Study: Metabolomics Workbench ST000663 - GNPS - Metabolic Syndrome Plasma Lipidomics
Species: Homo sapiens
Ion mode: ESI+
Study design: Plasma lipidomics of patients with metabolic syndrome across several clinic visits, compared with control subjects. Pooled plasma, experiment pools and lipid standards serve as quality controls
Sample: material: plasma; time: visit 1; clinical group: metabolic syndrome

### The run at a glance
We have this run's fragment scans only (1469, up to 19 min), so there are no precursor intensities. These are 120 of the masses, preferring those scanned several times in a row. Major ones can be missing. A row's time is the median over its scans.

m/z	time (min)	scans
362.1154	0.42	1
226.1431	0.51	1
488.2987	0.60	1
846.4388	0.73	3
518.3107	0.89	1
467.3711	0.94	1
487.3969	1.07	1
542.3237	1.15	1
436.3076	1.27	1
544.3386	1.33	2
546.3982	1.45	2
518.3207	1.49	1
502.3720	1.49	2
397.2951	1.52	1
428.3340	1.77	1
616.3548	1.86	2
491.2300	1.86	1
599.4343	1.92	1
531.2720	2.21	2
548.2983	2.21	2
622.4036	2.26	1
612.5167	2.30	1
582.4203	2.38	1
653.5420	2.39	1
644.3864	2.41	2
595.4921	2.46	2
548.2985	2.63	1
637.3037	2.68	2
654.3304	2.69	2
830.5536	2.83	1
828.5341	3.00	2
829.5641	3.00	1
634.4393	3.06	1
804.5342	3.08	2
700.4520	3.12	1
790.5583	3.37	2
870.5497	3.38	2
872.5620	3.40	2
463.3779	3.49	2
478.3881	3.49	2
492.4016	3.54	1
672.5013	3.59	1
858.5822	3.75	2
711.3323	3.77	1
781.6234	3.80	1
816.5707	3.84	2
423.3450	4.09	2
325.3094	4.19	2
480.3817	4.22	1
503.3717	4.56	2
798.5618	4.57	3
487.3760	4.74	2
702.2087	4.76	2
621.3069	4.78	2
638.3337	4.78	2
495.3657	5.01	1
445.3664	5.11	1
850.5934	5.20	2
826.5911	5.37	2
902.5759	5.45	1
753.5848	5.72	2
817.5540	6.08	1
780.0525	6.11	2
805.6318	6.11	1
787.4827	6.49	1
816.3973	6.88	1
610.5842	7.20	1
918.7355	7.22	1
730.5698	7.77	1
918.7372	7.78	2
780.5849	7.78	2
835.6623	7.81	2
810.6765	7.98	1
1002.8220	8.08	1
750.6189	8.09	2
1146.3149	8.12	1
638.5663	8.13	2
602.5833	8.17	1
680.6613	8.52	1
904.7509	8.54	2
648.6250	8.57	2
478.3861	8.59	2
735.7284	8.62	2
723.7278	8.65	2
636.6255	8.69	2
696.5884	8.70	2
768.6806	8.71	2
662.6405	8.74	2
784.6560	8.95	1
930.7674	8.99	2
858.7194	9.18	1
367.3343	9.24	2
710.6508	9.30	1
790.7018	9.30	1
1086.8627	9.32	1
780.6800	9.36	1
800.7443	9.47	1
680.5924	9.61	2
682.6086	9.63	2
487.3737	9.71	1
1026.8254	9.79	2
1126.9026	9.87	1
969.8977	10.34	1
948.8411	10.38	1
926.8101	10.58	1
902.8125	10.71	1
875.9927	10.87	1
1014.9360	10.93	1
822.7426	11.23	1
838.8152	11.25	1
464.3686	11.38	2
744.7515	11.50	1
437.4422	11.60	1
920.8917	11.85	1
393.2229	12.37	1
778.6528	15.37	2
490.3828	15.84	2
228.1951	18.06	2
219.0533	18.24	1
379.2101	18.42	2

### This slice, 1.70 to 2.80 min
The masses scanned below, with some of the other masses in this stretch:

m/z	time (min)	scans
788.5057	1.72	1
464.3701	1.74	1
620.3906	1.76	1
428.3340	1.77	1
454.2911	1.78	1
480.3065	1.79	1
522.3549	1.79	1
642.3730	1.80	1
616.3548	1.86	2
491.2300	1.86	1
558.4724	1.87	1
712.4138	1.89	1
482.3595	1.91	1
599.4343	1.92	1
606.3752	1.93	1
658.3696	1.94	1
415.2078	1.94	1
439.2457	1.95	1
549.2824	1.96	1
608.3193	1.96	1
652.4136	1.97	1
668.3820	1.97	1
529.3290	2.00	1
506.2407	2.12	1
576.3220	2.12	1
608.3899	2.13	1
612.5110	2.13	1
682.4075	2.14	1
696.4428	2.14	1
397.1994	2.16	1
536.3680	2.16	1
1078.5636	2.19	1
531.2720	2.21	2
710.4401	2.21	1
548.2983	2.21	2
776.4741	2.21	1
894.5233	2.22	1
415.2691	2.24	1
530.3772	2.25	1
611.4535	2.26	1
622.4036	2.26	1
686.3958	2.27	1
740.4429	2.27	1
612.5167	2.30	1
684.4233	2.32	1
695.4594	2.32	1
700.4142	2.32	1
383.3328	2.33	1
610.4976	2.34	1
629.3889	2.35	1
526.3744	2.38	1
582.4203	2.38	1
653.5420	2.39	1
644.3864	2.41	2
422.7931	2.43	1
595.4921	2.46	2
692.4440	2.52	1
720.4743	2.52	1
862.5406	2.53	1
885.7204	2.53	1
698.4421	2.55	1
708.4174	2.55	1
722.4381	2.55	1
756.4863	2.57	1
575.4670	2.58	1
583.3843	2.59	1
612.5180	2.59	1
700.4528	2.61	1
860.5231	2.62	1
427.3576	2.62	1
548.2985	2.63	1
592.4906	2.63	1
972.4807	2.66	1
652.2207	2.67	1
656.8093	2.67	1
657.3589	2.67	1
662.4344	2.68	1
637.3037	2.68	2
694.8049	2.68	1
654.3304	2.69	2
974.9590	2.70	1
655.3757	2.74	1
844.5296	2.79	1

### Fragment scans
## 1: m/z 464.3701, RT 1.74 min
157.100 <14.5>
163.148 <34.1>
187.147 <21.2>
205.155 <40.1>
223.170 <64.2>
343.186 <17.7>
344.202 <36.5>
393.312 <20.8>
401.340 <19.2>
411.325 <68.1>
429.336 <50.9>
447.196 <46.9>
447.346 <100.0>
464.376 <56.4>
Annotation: C28H50NO4+; most likely C28H46O4 as [M+NH4]+. No structure assigned. (p = 0.74).
Assigned peaks: 157.100 = C12H13+ | 163.148 = C12H19+ | 187.147 = C14H19+ | 223.170 = C14H23O2+ | 393.312 = C28H41O+ | 401.340 = C27H45O2+ (loss of CH5NO2) | 411.325 = C28H43O2+ (loss of 2 H2O + NH3) | 429.336 = C28H45O3+ (loss of H2O + NH3) | 447.346 = C28H47O4+ (loss of NH3) | 464.376 = precursor

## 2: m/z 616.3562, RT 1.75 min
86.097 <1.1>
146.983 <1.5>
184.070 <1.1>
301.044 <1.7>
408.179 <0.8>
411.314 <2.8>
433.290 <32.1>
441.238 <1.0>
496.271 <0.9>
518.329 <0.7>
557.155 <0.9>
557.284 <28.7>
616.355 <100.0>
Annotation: A weak lead: PC 21:1;O, C29H56NO9P, [M+Na]+. (p = 0.55).
Assigned peaks: 146.983 = C4H4O4P+ | 301.044 = C10H15NaO7P+ | 433.290 = C24H42NaO5+ (loss of C5H14NO4P) | 557.284 = C26H47NaO9P+ (loss of C3H9N) | 616.355 = precursor

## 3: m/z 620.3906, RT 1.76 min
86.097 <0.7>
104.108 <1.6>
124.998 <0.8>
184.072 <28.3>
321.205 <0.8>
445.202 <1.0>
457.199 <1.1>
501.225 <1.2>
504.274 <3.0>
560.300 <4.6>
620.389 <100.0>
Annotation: Best ion formula, uncertain: C31H59NO9P+. (p = 0.89). Class: Glycerophospholipids.
Assigned peaks: 104.108 = C5H14NO+ | 184.072 = C5H15NO4P+ | 504.274 = C24H43NO8P+ (loss of C7H16O) | 620.389 = precursor

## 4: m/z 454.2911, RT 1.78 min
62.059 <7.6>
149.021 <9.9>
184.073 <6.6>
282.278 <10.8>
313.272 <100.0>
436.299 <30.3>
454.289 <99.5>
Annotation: The ion is C21H45NO7P+. (p = 1.00). Class: Glycerophospholipids.
Assigned peaks: 62.059 = C2H8NO+ | 184.073 = C5H15NO4P+ | 282.278 = C18H36NO+ (loss of C3H9O6P) | 313.272 = C19H37O3+ (loss of C2H8NO4P) | 454.289 = precursor

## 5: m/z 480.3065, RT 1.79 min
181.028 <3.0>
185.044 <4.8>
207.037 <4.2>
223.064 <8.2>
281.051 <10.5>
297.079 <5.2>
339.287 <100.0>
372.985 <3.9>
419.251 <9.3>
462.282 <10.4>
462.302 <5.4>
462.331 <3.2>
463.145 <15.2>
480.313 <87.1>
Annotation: Fragments are those of a lysophosphatidylethanolamine. Mass fits LPE 18:1, C23H46NO7P, as [M+H]+. The chain is known only by its carbons and double bonds.
Assigned peaks: 339.287 = C21H39O3+ (loss of C2H8NO4P) | 480.313 = precursor

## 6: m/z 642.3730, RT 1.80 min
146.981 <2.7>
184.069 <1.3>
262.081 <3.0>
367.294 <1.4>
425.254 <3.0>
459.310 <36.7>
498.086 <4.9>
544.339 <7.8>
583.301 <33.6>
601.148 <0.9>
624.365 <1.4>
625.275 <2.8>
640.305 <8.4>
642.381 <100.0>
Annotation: Precursor loses C3H9N to 583.301. Candidate ion formulas, none certain: C35H52N3O8+, score 0.10. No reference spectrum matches.

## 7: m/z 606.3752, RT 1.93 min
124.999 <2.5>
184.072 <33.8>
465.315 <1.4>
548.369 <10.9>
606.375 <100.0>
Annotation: A weak lead: PC 22:2;O, C30H56NO9P, [M+H]+. (p = 0.59).
Assigned peaks: 124.999 = C2H6O4P+ | 184.072 = C5H15NO4P+ | 465.315 = C27H46O4P+ | 548.369 = C28H55NO7P+ (loss of C2H2O2) | 606.375 = precursor

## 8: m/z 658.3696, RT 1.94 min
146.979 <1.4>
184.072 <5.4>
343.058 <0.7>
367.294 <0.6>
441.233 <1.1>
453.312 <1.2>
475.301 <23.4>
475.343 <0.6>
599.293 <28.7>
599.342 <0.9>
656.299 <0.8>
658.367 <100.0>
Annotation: Best ion formula, uncertain: C31H58NNaO10P+.
Assigned peaks: 599.293 = C28H49NaO10P+ (loss of C3H9N) | 658.367 = precursor

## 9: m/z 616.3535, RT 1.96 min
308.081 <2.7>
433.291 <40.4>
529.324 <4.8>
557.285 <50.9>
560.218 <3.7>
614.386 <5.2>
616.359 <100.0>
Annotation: Probably PC 21:1;O, C29H56NO9P, as [M+Na]+. (p = 0.75).
Assigned peaks: 557.285 = C26H47NaO9P+ (loss of C3H9N) | 616.359 = precursor

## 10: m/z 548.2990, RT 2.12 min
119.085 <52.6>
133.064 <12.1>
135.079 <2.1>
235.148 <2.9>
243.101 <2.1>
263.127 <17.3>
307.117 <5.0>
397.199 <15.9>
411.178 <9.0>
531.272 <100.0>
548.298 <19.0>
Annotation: C33H42NO6+; most likely C33H38O6 as [M+NH4]+. No structure assigned. (p = 0.90).
Assigned peaks: 119.085 = C9H11+ | 133.064 = C9H9O+ | 263.127 = C15H19O4+ | 307.117 = C16H19O6+ | 397.199 = C24H29O5+ (loss of C9H13NO) | 411.178 = C24H27O6+ (loss of C9H15N) | 531.272 = C33H39O6+ (loss of NH3) | 548.298 = precursor

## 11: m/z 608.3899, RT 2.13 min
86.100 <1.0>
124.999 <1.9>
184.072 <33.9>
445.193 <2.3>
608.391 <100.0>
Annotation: A weak lead: PC 22:1;O, C30H58NO9P, [M+H]+. (p = 0.77).
Assigned peaks: 124.999 = C2H6O4P+ | 184.072 = C5H15NO4P+ | 608.391 = precursor

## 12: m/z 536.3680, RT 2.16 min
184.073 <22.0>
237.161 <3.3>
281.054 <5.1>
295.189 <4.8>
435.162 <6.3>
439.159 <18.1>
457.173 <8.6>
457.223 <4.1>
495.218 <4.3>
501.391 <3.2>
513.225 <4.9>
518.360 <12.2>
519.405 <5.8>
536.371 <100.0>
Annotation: Lipid: LPC 19:1 (C27H54NO7P, [M+H]+). Double-bond position and branching are not determined.
Assigned peaks: 184.073 = C5H15NO4P+ | 237.161 = C11H26O3P+ | 518.360 = C27H53NO6P+ (loss of H2O) | 536.371 = precursor

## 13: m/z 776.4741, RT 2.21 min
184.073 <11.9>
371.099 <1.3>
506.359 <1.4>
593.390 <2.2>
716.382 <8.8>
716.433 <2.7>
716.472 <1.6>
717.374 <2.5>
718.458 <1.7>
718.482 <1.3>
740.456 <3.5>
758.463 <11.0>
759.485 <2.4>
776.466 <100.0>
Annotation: Precursor loses H2O to 758.463, 2 H2O to 740.456. No formula scored well. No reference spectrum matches.

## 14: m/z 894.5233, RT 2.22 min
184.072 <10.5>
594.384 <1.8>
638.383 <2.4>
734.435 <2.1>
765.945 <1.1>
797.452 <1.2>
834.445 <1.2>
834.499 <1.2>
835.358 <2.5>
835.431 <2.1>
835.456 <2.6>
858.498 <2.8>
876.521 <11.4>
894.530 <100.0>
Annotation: Precursor loses H2O to 876.521, C3H9N to 835.456. No formula scored well. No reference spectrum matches.

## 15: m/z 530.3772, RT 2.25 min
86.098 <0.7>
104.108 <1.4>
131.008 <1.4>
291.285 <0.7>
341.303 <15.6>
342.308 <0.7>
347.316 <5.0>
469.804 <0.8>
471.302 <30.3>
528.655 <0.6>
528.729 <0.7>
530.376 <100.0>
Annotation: Candidate ion formulas, none certain: C27H52N3O7+, score 0.11. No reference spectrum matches.

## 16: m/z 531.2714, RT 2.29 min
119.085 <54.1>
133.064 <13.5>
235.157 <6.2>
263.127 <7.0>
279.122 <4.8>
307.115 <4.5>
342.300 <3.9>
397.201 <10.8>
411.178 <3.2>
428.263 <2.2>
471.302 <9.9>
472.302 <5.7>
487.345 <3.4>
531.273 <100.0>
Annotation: Appears at about the same time as scan 10, and the two masses fit one molecule, C33H38O6, as [M+NH4]+ there and [M+H]+ here. That would make the ion C33H39O6+.
Assigned peaks: 119.085 = C9H11+ | 133.064 = C9H9O+ | 263.127 = C15H19O4+ | 279.122 = C15H19O5+ | 307.115 = C16H19O6+ | 397.201 = C24H29O5+ (loss of C9H10O) | 411.178 = C24H27O6+ (loss of C9H12) | 531.273 = precursor

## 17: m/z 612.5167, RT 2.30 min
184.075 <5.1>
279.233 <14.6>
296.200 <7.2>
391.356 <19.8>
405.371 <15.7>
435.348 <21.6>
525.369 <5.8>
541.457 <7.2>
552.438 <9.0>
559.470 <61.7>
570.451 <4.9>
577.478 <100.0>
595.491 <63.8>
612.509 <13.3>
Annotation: C36H70NO6+; most likely C36H66O6 as [M+NH4]+. No structure assigned. (p = 0.85).
Assigned peaks: 184.075 = C12H10NO+ | 279.233 = C18H31O2+ | 296.200 = C20H26NO+ | 391.356 = C26H47O2+ | 405.371 = C27H49O2+ | 541.457 = C36H61O3+ | 559.470 = C36H63O4+ (loss of 2 H2O + NH3) | 577.478 = C36H65O5+ (loss of H2O + NH3) | 595.491 = C36H67O6+ (loss of NH3)

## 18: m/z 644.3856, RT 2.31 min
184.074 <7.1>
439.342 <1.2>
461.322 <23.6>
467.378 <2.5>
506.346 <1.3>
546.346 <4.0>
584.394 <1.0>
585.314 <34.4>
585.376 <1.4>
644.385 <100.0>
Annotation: Best ion formula, uncertain: C31H60NNaO9P+. This ion alone may not settle the call. (p = 0.72).
Assigned peaks: 461.322 = C26H46NaO5+ (loss of C5H14NO4P) | 585.314 = C28H51NaO9P+ (loss of C3H9N) | 644.385 = precursor

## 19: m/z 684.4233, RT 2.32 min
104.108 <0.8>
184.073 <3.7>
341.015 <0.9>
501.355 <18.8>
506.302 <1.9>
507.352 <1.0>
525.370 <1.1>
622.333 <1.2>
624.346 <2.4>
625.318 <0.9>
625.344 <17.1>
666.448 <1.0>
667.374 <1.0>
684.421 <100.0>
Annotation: Candidate ion formulas, none certain: C36H63NO9P+, score 0.11. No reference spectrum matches.

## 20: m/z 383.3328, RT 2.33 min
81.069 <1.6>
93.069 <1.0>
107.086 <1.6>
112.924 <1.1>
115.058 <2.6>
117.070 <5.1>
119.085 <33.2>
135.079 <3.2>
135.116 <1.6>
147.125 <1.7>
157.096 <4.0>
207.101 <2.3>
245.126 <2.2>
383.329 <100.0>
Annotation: By mass alone: 119.085 C9H11+, 117.070 C9H9+. No formula scored well. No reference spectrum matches.

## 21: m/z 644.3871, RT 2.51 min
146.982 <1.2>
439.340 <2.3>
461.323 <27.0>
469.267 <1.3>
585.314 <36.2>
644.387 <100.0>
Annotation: A weak lead: PC 23:1;O, C31H60NO9P, [M+Na]+. (p = 0.54).
Assigned peaks: 585.314 = C28H51NaO9P+ (loss of C3H9N) | 644.387 = precursor

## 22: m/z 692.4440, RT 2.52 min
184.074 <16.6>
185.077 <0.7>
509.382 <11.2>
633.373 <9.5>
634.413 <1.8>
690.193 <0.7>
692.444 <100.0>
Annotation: Best ion formula, uncertain: C35H67NO10P+.
Assigned peaks: 184.074 = C5H15NO4P+ | 509.382 = C30H53O6+ (loss of C5H14NO4P) | 633.373 = C32H58O10P+ (loss of C3H9N) | 692.444 = precursor

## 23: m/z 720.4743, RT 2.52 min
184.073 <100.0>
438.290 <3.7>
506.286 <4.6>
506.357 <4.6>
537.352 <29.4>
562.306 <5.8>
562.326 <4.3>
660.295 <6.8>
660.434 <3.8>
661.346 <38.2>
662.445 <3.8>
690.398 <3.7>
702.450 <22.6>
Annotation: A weak lead: PS 31:1, C37H70NO10P, [M+H]+. (p = 0.52).
Assigned peaks: 184.073 = C5H15NO4P+ | 506.286 = C24H45NO8P+ | 506.357 = C26H53NO6P+ | 537.352 = C27H54O8P+ (loss of C10H17NO2) | 702.450 = C37H67O10P+•

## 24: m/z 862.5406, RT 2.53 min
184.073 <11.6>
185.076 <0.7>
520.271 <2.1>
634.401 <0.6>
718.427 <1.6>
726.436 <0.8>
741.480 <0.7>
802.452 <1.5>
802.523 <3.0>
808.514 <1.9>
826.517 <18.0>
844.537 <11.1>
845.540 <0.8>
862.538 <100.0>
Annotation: Precursor loses H2O to 844.537, 3 H2O to 808.514, C2H4O2 to 802.523. No formula scored well. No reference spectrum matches.

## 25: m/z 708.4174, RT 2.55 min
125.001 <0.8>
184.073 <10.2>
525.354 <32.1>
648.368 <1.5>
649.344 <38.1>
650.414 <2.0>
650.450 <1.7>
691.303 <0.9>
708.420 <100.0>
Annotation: Best ion formula, uncertain: C36H64NNaO9P+. (p = 0.65).
Chance of each structure for C36H64NO9P [M+Na]+: CCCCCCCCCCCCCCCC(=O)OCC(COP(=O)([O-])OCC[N+](C)(C)C)OC(=O)CCCCCOc1ccccc1 (in silico) 0.13 | not listed 0.87
Assigned peaks: 649.344 = C33H55NaO9P+ (loss of C3H9N) | 708.420 = precursor

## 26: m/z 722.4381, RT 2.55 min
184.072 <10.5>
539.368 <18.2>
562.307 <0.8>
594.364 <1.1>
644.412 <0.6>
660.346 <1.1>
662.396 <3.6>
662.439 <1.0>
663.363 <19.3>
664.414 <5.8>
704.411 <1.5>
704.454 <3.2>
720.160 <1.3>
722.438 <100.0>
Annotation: Candidate ion formulas, none certain: C46H60NO6+, score 0.09. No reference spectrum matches.

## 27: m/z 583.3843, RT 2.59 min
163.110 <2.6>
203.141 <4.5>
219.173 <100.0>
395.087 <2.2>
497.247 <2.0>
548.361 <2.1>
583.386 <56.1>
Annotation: Best ion formula, uncertain: C33H51N4O5+. (p = 0.57).
Chance of each structure for C33H47N3O5 [M+NH4]+: CC(C)(C)c1cc(Cn2c(=O)[nH]c(=O)n(Cc3cc(C(C)(C)C)c(O)c(C(C)(C)C)c3)c2=O)cc(C(C)(C)C)c1O 0.46 | not listed 0.54
Assigned peaks: 219.173 = C15H23O+ | 583.386 = precursor

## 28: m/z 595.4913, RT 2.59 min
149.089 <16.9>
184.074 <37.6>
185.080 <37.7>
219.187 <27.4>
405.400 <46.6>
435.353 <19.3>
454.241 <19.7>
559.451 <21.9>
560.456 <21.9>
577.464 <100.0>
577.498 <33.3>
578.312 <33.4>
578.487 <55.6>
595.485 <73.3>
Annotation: Precursor loses H2O + NH3 to 560.456. No formula scored well. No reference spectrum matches.

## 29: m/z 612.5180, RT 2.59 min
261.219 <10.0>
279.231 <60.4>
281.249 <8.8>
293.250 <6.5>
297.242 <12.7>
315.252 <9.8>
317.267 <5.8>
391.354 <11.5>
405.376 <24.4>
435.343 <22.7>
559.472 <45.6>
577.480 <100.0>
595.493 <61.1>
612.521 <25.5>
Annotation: C36H70NO6+; most likely C36H66O6 as [M+NH4]+. No structure assigned. (p = 0.84).
Assigned peaks: 261.219 = C18H29O+ | 279.231 = C18H31O2+ | 281.249 = C18H33O2+ | 297.242 = C18H33O3+ | 315.252 = C18H35O4+ | 317.267 = C18H37O4+ | 391.354 = C26H47O2+ | 559.472 = C36H63O4+ (loss of 2 H2O + NH3) | 577.480 = C36H65O5+ (loss of H2O + NH3) | 595.493 = C36H67O6+ (loss of NH3) | 612.521 = precursor

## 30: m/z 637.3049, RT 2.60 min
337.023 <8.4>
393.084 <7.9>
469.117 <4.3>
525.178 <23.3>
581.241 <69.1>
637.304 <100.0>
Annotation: Best ion formula, uncertain: C33H51O8P2+. This ion alone may not settle the call. (p = 0.65).
Assigned peaks: 393.084 = C15H23O8P2+ | 469.117 = C21H27O8P2+ (loss of C12H24) | 525.178 = C25H35O8P2+ (loss of C8H16) | 581.241 = C29H43O8P2+ (loss of C4H8) | 637.304 = precursor

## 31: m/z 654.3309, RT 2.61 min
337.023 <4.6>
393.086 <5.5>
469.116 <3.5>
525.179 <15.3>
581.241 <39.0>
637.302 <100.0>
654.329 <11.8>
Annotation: Tentatively CC(C)(C)c1ccc(OP2(=O)OCC3(CO2)COP(=O)(Oc2ccc(C(C)(C)C)cc2C(C)(C)C)OC3)c(C(C)(C)C)c1 (C33H50O8P2, [M+NH4]+). (p = 0.63).
Chance of each structure for C33H50O8P2 [M+NH4]+: CC(C)(C)c1ccc(OP2(=O)OCC3(CO2)COP(=O)(Oc2ccc(C(C)(C)C)cc2C(C)(C)C)OC3)c(C(C)(C)C)c1 0.63 | not listed 0.37
Assigned peaks: 393.086 = C15H23O8P2+ | 525.179 = C25H35O8P2+ (loss of C8H19N) | 581.241 = C29H43O8P2+ (loss of C4H11N) | 637.302 = C33H51O8P2+ (loss of NH3) | 654.329 = precursor

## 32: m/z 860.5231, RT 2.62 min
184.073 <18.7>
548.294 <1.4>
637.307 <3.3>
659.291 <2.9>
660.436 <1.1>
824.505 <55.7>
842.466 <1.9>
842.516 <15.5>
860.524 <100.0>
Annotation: Precursor loses H2O to 842.516, 2 H2O to 824.505. No formula scored well. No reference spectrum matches.

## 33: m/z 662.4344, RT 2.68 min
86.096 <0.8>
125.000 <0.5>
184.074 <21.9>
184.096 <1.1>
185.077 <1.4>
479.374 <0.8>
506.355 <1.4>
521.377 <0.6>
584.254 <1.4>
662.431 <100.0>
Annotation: Candidate ion formulas, none certain: C32H66NNaO9P+, score 0.09. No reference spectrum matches.

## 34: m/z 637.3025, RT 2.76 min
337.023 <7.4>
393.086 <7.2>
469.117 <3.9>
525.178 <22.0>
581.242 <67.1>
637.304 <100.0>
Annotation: Elutes with scan 31, and the two masses fit one molecule, C33H50O8P2, as [M+NH4]+ there and [M+H]+ here. So this ion is probably C33H51O8P2+.
Assigned peaks: 393.086 = C15H23O8P2+ | 469.117 = C21H27O8P2+ (loss of C12H24) | 525.178 = C25H35O8P2+ (loss of C8H16) | 581.242 = C29H43O8P2+ (loss of C4H8) | 637.304 = precursor

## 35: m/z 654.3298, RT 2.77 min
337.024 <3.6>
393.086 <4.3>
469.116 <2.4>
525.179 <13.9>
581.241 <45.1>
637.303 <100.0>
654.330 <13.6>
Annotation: Tentatively CC(C)(C)c1ccc(OP2(=O)OCC3(CO2)COP(=O)(Oc2ccc(C(C)(C)C)cc2C(C)(C)C)OC3)c(C(C)(C)C)c1 (C33H50O8P2, [M+NH4]+). (p = 0.63).
Chance of each structure for C33H50O8P2 [M+NH4]+: CC(C)(C)c1ccc(OP2(=O)OCC3(CO2)COP(=O)(Oc2ccc(C(C)(C)C)cc2C(C)(C)C)OC3)c(C(C)(C)C)c1 0.63 | not listed 0.37
Assigned peaks: 393.086 = C15H23O8P2+ | 525.179 = C25H35O8P2+ (loss of C8H19N) | 581.241 = C29H43O8P2+ (loss of C4H11N) | 637.303 = C33H51O8P2+ (loss of NH3) | 654.330 = precursor

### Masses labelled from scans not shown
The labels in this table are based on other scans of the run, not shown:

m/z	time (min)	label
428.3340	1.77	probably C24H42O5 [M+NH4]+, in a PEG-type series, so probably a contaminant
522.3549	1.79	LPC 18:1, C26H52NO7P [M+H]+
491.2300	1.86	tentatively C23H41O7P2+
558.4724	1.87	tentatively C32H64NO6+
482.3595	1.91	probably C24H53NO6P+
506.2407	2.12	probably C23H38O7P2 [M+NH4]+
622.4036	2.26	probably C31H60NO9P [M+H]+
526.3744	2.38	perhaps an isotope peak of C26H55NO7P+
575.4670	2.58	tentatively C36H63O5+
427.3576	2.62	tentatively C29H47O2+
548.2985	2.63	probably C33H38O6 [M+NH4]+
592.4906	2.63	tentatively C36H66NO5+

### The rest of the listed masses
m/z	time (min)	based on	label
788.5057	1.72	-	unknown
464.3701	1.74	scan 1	probably C28H46O4 [M+NH4]+
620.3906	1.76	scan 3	tentatively C31H59NO9P+
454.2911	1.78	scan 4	C21H45NO7P+
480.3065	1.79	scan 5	LPE 18:1, C23H46NO7P [M+H]+
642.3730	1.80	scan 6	unknown
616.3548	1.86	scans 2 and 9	likely PC 21:1;O, C29H56NO9P [M+Na]+
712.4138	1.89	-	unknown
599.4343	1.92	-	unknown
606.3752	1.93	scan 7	tentatively PC 22:2;O, C30H56NO9P [M+H]+
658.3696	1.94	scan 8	tentatively C31H58NNaO10P+
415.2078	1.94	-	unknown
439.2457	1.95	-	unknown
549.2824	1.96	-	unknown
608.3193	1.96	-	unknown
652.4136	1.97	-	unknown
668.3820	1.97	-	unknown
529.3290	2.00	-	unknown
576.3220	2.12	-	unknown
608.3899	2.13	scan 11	tentatively PC 22:1;O, C30H58NO9P [M+H]+
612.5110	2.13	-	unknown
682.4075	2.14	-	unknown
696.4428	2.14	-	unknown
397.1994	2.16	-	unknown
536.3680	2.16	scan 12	LPC 19:1, C27H54NO7P [M+H]+
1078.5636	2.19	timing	probably [2M+NH4]+ of the molecule that gives 548.2983 (C33H38O6)
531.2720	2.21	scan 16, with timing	probably [M+H]+ of the molecule that gives 548.2983 (C33H38O6)
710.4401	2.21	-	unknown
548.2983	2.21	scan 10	probably C33H38O6 [M+NH4]+
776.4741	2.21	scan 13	unknown
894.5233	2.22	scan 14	unknown
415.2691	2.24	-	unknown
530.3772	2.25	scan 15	unknown
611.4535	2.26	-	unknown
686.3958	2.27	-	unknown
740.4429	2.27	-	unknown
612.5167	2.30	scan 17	probably C36H66O6 [M+NH4]+
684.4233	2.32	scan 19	unknown
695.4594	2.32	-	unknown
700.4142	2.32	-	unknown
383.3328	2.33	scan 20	unknown
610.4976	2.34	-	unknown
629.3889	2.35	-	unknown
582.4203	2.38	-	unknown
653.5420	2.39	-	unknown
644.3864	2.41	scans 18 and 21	tentatively PC 23:1;O, C31H60NO9P [M+Na]+
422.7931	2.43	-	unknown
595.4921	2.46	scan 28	unknown
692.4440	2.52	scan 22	tentatively C35H67NO10P+
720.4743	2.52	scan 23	tentatively PS 31:1, C37H70NO10P [M+H]+
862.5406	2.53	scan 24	unknown
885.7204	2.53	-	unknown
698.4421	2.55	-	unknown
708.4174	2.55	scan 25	tentatively C36H64NNaO9P+
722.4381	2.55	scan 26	unknown
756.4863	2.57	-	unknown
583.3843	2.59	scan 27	tentatively C33H51N4O5+
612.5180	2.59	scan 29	probably C36H66O6 [M+NH4]+
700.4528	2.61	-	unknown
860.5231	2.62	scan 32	unknown
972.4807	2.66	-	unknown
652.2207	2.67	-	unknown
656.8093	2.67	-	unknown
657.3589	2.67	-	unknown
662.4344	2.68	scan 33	unknown
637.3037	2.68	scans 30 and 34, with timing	probably [M+H]+ of the molecule that gives 654.3304 (C33H50O8P2), usually a lab contaminant
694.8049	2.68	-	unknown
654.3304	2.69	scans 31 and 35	tentatively CC(C)(C)c1ccc(OP2(=O)OCC3(CO2)COP(=O)(Oc2ccc(C(C)(C)C)cc2C(C)(C)C)OC3)c(C(C)(C)C)c1, C33H50O8P2 [M+NH4]+, usually a lab contaminant
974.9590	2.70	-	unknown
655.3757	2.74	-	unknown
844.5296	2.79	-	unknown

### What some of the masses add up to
- At 2.21 min, 3 masses probably come from one molecule, C33H38O6: 548.2983 [M+NH4]+, 531.2720 [M+H]+ and 1078.5636 [2M+NH4]+.
- At 2.69 min, 2 masses probably come from one molecule, tentatively CC(C)(C)c1ccc(OP2(=O)OCC3(CO2)COP(=O)(Oc2ccc(C(C)(C)C)cc2C(C)(C)C)OC3)c(C(C)(C)C)c1 (C33H50O8P2), usually a lab contaminant: 654.3304 [M+NH4]+ and 637.3037 [M+H]+.